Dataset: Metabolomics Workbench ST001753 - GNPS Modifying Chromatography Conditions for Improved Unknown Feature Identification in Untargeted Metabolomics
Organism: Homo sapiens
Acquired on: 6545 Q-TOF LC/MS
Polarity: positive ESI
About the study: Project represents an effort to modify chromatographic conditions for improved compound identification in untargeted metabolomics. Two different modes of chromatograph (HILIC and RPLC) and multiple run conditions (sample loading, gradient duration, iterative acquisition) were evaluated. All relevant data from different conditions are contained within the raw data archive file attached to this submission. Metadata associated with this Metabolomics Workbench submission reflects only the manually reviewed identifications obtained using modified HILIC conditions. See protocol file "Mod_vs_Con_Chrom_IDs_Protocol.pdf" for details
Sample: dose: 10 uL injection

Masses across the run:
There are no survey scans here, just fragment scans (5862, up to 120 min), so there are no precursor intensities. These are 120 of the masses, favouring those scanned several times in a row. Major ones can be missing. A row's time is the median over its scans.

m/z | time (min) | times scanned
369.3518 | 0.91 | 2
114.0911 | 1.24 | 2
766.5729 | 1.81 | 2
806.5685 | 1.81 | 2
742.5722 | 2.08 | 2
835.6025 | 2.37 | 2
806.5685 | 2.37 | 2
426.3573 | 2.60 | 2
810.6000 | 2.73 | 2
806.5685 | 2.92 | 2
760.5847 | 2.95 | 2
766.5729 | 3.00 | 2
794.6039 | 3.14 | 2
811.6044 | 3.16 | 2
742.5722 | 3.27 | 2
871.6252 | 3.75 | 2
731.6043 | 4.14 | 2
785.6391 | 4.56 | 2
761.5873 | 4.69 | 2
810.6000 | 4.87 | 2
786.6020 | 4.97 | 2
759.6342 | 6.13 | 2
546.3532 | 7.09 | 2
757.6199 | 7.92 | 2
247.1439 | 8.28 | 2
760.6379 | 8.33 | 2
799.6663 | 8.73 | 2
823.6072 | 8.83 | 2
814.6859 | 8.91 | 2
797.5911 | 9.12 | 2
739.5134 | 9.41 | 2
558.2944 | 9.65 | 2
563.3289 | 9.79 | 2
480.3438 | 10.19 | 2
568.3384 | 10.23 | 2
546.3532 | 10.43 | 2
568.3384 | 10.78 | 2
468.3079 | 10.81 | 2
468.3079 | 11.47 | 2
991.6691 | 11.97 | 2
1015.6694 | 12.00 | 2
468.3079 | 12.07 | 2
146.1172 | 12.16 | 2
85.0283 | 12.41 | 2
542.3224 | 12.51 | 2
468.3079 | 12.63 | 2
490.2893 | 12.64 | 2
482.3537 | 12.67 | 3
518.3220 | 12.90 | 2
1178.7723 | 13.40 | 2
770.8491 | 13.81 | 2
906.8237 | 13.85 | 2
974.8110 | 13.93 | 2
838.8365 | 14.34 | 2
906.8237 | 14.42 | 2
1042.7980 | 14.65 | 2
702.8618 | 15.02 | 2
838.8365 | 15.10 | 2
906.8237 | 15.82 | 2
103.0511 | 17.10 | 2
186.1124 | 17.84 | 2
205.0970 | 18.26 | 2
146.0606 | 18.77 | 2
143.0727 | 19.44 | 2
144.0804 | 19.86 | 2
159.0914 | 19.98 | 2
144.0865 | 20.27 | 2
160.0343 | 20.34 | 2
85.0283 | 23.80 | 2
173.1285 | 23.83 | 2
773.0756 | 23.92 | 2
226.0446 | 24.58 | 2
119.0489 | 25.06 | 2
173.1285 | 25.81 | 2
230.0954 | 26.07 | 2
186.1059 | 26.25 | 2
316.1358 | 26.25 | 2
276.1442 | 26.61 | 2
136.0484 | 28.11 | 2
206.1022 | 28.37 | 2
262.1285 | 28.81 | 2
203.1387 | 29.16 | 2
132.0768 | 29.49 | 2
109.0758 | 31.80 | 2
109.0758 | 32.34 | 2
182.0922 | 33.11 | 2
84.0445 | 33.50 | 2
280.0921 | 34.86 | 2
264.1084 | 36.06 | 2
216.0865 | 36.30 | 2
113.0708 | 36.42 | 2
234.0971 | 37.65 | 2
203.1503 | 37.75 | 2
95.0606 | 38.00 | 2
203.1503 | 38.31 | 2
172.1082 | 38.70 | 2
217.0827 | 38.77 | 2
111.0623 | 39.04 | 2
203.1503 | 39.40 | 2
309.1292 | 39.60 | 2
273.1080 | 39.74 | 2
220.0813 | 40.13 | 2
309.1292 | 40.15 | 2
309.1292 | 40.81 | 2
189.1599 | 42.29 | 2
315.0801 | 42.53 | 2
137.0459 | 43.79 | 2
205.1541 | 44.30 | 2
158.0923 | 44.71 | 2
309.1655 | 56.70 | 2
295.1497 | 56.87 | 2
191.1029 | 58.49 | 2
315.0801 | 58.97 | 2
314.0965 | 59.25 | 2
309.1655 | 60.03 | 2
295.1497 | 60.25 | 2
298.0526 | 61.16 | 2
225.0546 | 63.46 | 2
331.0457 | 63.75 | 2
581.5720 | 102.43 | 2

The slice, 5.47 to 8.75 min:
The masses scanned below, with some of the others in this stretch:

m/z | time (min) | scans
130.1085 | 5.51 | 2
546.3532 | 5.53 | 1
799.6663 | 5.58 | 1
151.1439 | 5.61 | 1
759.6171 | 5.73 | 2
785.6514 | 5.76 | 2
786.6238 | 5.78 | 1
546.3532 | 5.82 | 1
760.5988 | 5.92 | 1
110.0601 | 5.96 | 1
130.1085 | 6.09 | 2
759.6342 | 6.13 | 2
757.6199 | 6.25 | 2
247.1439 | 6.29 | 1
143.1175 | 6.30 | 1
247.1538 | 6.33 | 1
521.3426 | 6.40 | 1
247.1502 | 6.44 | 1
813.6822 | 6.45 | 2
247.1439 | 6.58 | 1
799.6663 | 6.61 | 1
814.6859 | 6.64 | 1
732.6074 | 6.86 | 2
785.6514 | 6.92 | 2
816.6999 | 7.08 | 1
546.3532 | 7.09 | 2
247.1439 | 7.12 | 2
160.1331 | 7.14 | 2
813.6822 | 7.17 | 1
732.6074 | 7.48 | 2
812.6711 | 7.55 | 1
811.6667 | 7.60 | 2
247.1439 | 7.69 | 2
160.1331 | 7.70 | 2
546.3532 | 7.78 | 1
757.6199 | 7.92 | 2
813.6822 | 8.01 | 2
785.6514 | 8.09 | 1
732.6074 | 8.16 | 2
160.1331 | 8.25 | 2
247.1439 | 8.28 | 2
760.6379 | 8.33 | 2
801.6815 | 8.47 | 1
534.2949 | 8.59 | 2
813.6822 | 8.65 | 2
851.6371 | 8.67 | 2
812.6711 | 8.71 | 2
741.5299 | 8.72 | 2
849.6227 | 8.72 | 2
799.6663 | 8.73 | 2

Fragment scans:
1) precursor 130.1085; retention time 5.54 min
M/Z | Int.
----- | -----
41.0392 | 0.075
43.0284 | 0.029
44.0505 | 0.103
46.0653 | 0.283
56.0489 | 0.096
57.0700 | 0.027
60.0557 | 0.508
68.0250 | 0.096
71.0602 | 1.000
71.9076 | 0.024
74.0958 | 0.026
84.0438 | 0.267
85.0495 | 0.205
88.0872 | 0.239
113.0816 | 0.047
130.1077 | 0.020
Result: Ion C4H12N5+, likely [M+H]+ of C4H11N5; structure open.
Peak assignments:
46.0653 = C2H8N+
71.0602 = C3H7N2+
88.0872 = C3H10N3+
113.0816 = C4H9N4+
130.1077 = C4H12N5+ (precursor)

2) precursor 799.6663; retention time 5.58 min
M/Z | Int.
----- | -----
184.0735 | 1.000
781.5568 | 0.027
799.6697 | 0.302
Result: Level 3: SM 41:2;O2 | C46H91N2O6P | [M+H]+.
Peak assignments:
184.0735 = C5H15NO4P+
799.6697 = C46H92N2O6P+ (precursor)

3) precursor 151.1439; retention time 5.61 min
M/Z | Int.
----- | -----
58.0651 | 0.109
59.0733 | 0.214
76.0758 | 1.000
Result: Composition C6H19N2O2+; not identified further.
Peak assignments:
58.0651 = C3H8N+
76.0758 = C3H10NO+

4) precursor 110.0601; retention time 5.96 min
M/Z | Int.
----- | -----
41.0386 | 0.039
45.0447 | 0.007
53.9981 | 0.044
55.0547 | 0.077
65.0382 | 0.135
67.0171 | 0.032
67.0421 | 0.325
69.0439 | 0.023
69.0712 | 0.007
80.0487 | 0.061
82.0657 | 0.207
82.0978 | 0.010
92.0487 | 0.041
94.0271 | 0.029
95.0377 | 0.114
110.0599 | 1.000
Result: Ion C6H8NO+, likely [M+H]+ of C6H7NO; structure open.
Peak assignments:
41.0386 = C3H5+
53.9981 = C2NO+
55.0547 = C4H7+
65.0382 = C5H5+
67.0171 = C4H3O+
80.0487 = C5H6N+
82.0657 = C5H8N+
92.0487 = C6H6N+
110.0599 = C6H8NO+ (precursor)
Structure candidates for C6H7NO [M+H]+, most likely first:
3-Hydroxy-2-methylpyridine, Cc1ncccc1O (14%)
6-Methyl-3-hydroxypyridine, Cc1ccc(O)cn1 (4%)
none of these (82%)

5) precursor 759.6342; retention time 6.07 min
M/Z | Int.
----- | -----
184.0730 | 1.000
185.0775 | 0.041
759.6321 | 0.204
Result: [M+H]+ of SM 38:1;O2, C43H87N2O6P.
Peak assignments:
184.0730 = C5H15NO4P+
759.6321 = C43H88N2O6P+ (precursor)

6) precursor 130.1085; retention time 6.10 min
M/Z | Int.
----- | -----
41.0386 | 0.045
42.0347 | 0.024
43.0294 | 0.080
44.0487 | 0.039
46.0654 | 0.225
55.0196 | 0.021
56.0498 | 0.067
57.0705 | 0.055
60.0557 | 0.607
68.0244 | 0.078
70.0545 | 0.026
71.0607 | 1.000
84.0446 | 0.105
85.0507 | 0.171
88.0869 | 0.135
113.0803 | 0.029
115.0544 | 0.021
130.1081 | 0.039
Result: Ion C4H12N5+, likely [M+H]+ of C4H11N5; structure open. Class: Organonitrogen compounds.
Peak assignments:
46.0654 = C2H8N+
71.0607 = C3H7N2+
88.0869 = C3H10N3+
130.1081 = C4H12N5+ (precursor)

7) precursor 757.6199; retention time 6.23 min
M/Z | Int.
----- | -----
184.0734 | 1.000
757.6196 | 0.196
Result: Ion C43H86N2O6P+, likely [M+H]+ of C43H85N2O6P; structure open.
Peak assignments:
184.0734 = C5H15NO4P+
757.6196 = C43H86N2O6P+ (precursor)

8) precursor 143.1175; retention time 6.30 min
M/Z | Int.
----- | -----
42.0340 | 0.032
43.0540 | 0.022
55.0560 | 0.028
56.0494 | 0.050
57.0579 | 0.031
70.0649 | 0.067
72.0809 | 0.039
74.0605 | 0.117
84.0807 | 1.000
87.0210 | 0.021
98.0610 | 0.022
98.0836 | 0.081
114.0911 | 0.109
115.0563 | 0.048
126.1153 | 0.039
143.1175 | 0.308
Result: Composition C7H15N2O+; not identified further.
Peak assignments:
56.0494 = C3H6N+
70.0649 = C4H8N+
74.0605 = C3H8NO+
84.0807 = C5H10N+
114.0911 = C6H12NO+
143.1175 = C7H15N2O+ (precursor)

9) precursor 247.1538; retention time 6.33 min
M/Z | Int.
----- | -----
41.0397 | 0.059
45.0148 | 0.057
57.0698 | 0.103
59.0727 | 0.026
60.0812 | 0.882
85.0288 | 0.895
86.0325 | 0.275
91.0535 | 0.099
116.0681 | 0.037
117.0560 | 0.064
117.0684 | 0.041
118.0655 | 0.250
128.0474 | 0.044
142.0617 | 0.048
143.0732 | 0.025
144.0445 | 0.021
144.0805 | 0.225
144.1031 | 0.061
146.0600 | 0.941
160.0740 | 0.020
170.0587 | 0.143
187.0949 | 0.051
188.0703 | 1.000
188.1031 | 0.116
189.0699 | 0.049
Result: Best ion formula, uncertain: C12H23O5+. This spectrum alone may not be enough to confirm it. Much of the strong signal is not assigned to this ion.

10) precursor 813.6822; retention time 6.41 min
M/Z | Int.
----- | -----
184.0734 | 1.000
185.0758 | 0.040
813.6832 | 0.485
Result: Composition C47H94N2O6P+; not identified further. Class: Sphingolipids.
Peak assignments:
184.0734 = C5H15NO4P+
813.6832 = C47H94N2O6P+ (precursor)

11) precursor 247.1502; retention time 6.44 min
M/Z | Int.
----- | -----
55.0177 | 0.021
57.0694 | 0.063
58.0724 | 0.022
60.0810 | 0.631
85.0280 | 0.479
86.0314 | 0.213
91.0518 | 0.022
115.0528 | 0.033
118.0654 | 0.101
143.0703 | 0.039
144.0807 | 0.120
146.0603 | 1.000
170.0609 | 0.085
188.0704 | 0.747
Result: Small ions: 57.0694 C4H9+. No formula scored well. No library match.

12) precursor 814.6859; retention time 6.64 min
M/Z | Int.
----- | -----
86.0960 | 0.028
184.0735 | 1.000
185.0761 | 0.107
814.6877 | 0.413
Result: Likely the lipid SM 42:2;O2 (C47H93N2O6P, [M+H]+). The selected precursor is its M+1 isotope peak.

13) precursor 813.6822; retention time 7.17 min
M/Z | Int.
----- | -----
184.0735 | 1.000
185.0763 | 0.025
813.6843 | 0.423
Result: [M+H]+ of SM 42:2;O2, C47H93N2O6P.
Peak assignments:
184.0735 = C5H15NO4P+
813.6843 = C47H94N2O6P+ (precursor)

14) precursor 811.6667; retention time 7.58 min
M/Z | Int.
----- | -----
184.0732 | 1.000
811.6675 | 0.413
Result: [M+H]+ of SM 42:3;O2, C47H91N2O6P. This scan alone may not settle the call.
Peak assignments:
184.0732 = C5H15NO4P+
811.6675 = C47H92N2O6P+ (precursor)

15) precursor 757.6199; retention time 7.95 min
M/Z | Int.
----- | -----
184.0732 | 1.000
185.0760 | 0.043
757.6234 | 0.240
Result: [M+H]+ of SM 38:2;O2, C43H85N2O6P.
Peak assignments:
184.0732 = C5H15NO4P+
757.6234 = C43H86N2O6P+ (precursor)

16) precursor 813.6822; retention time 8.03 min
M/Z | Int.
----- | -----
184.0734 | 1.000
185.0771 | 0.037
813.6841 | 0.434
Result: Likely the lipid SM 42:2;O2 (C47H93N2O6P, [M+H]+).
Peak assignments:
184.0734 = C5H15NO4P+
813.6841 = C47H94N2O6P+ (precursor)

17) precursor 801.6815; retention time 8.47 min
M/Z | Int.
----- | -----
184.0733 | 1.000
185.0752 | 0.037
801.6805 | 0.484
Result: Level 3: SM 41:1;O2 | C46H93N2O6P | [M+H]+.
Peak assignments:
184.0733 = C5H15NO4P+
801.6805 = C46H94N2O6P+ (precursor)

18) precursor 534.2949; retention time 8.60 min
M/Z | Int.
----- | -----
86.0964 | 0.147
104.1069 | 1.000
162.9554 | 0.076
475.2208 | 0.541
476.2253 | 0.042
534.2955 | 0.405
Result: Likely the lipid LPC 16:0 (C24H50NO7P, [M+K]+).
Peak assignments:
86.0964 = C5H12N+
104.1069 = C5H14NO+
162.9554 = C2H5KO4P+
475.2208 = C21H41KO7P+
534.2955 = C24H50KNO7P+ (precursor)

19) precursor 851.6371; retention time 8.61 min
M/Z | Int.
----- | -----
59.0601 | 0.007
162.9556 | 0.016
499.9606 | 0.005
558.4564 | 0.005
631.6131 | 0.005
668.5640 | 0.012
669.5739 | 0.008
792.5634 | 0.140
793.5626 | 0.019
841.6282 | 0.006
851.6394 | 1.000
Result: Losses from the precursor: C3H9N to 792.5634. Small ions: 59.0601 C2H7N2+. No formula scored well. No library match.

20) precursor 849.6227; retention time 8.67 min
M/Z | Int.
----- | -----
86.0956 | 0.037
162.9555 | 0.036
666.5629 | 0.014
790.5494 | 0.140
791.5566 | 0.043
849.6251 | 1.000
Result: Losses from the precursor: C3H9N to 790.5494. Small ions: 86.0956 C5H12N+. No formula scored well. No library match.

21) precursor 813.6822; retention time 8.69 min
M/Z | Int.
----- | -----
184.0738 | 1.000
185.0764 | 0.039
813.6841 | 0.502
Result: Likely the lipid SM 42:2;O2 (C47H93N2O6P, [M+H]+).
Peak assignments:
184.0738 = C5H15NO4P+
813.6841 = C47H94N2O6P+ (precursor)

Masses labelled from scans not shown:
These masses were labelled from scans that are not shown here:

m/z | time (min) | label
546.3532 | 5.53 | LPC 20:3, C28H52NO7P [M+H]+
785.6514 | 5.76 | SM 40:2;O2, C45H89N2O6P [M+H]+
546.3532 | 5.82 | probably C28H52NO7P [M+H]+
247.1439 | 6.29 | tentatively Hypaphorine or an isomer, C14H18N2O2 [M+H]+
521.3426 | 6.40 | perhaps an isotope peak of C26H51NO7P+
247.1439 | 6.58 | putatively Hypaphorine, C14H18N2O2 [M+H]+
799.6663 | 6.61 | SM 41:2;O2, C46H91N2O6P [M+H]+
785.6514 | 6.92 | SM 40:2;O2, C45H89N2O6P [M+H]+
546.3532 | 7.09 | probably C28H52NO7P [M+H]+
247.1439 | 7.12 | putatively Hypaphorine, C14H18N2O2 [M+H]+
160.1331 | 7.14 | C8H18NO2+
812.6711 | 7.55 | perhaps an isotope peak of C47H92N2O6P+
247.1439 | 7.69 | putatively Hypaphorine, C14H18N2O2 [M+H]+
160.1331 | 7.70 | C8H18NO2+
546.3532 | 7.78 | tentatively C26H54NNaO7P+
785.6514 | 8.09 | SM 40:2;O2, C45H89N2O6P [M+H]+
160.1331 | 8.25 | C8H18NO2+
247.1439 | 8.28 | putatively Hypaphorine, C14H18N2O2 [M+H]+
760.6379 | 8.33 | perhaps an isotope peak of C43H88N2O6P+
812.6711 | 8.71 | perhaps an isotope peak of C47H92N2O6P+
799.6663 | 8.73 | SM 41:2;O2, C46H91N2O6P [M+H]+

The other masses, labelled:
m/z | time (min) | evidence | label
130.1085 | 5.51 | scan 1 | probably C4H11N5 [M+H]+
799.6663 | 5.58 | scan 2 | SM 41:2;O2, C46H91N2O6P [M+H]+
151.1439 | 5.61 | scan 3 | C6H19N2O2+
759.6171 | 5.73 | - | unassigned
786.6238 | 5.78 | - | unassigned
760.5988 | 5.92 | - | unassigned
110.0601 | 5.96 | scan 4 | probably C6H7NO [M+H]+
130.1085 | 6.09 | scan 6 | probably C4H11N5 [M+H]+
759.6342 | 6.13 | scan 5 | SM 38:1;O2, C43H87N2O6P [M+H]+
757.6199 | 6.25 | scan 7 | probably C43H85N2O6P [M+H]+
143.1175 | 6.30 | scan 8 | C7H15N2O+
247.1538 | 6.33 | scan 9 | tentatively C12H23O5+ (the spectrum may be mixed)
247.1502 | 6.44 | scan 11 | unassigned
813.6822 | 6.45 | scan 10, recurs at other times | C47H94N2O6P+ (perhaps background, or a peak's tail)
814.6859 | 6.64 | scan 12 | perhaps an isotope peak of C47H94N2O6P+
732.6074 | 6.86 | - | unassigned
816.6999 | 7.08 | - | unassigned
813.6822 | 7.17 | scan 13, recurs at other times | SM 42:2;O2, C47H93N2O6P [M+H]+ (perhaps background, or a peak's tail)
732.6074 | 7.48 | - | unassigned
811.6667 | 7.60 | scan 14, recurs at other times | likely SM 42:3;O2, C47H91N2O6P [M+H]+ (perhaps background, or a peak's tail)
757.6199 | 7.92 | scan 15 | SM 38:2;O2, C43H85N2O6P [M+H]+
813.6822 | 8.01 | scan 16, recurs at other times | likely SM 42:2;O2, C47H93N2O6P [M+H]+ (perhaps background, or a peak's tail)
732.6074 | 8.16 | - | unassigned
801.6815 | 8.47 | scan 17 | SM 41:1;O2, C46H93N2O6P [M+H]+
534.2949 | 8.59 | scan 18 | likely LPC 16:0, C24H50NO7P [M+K]+
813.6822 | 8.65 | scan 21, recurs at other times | likely SM 42:2;O2, C47H93N2O6P [M+H]+ (perhaps background, or a peak's tail)
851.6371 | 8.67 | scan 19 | unassigned
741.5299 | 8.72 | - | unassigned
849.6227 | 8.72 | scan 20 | unassigned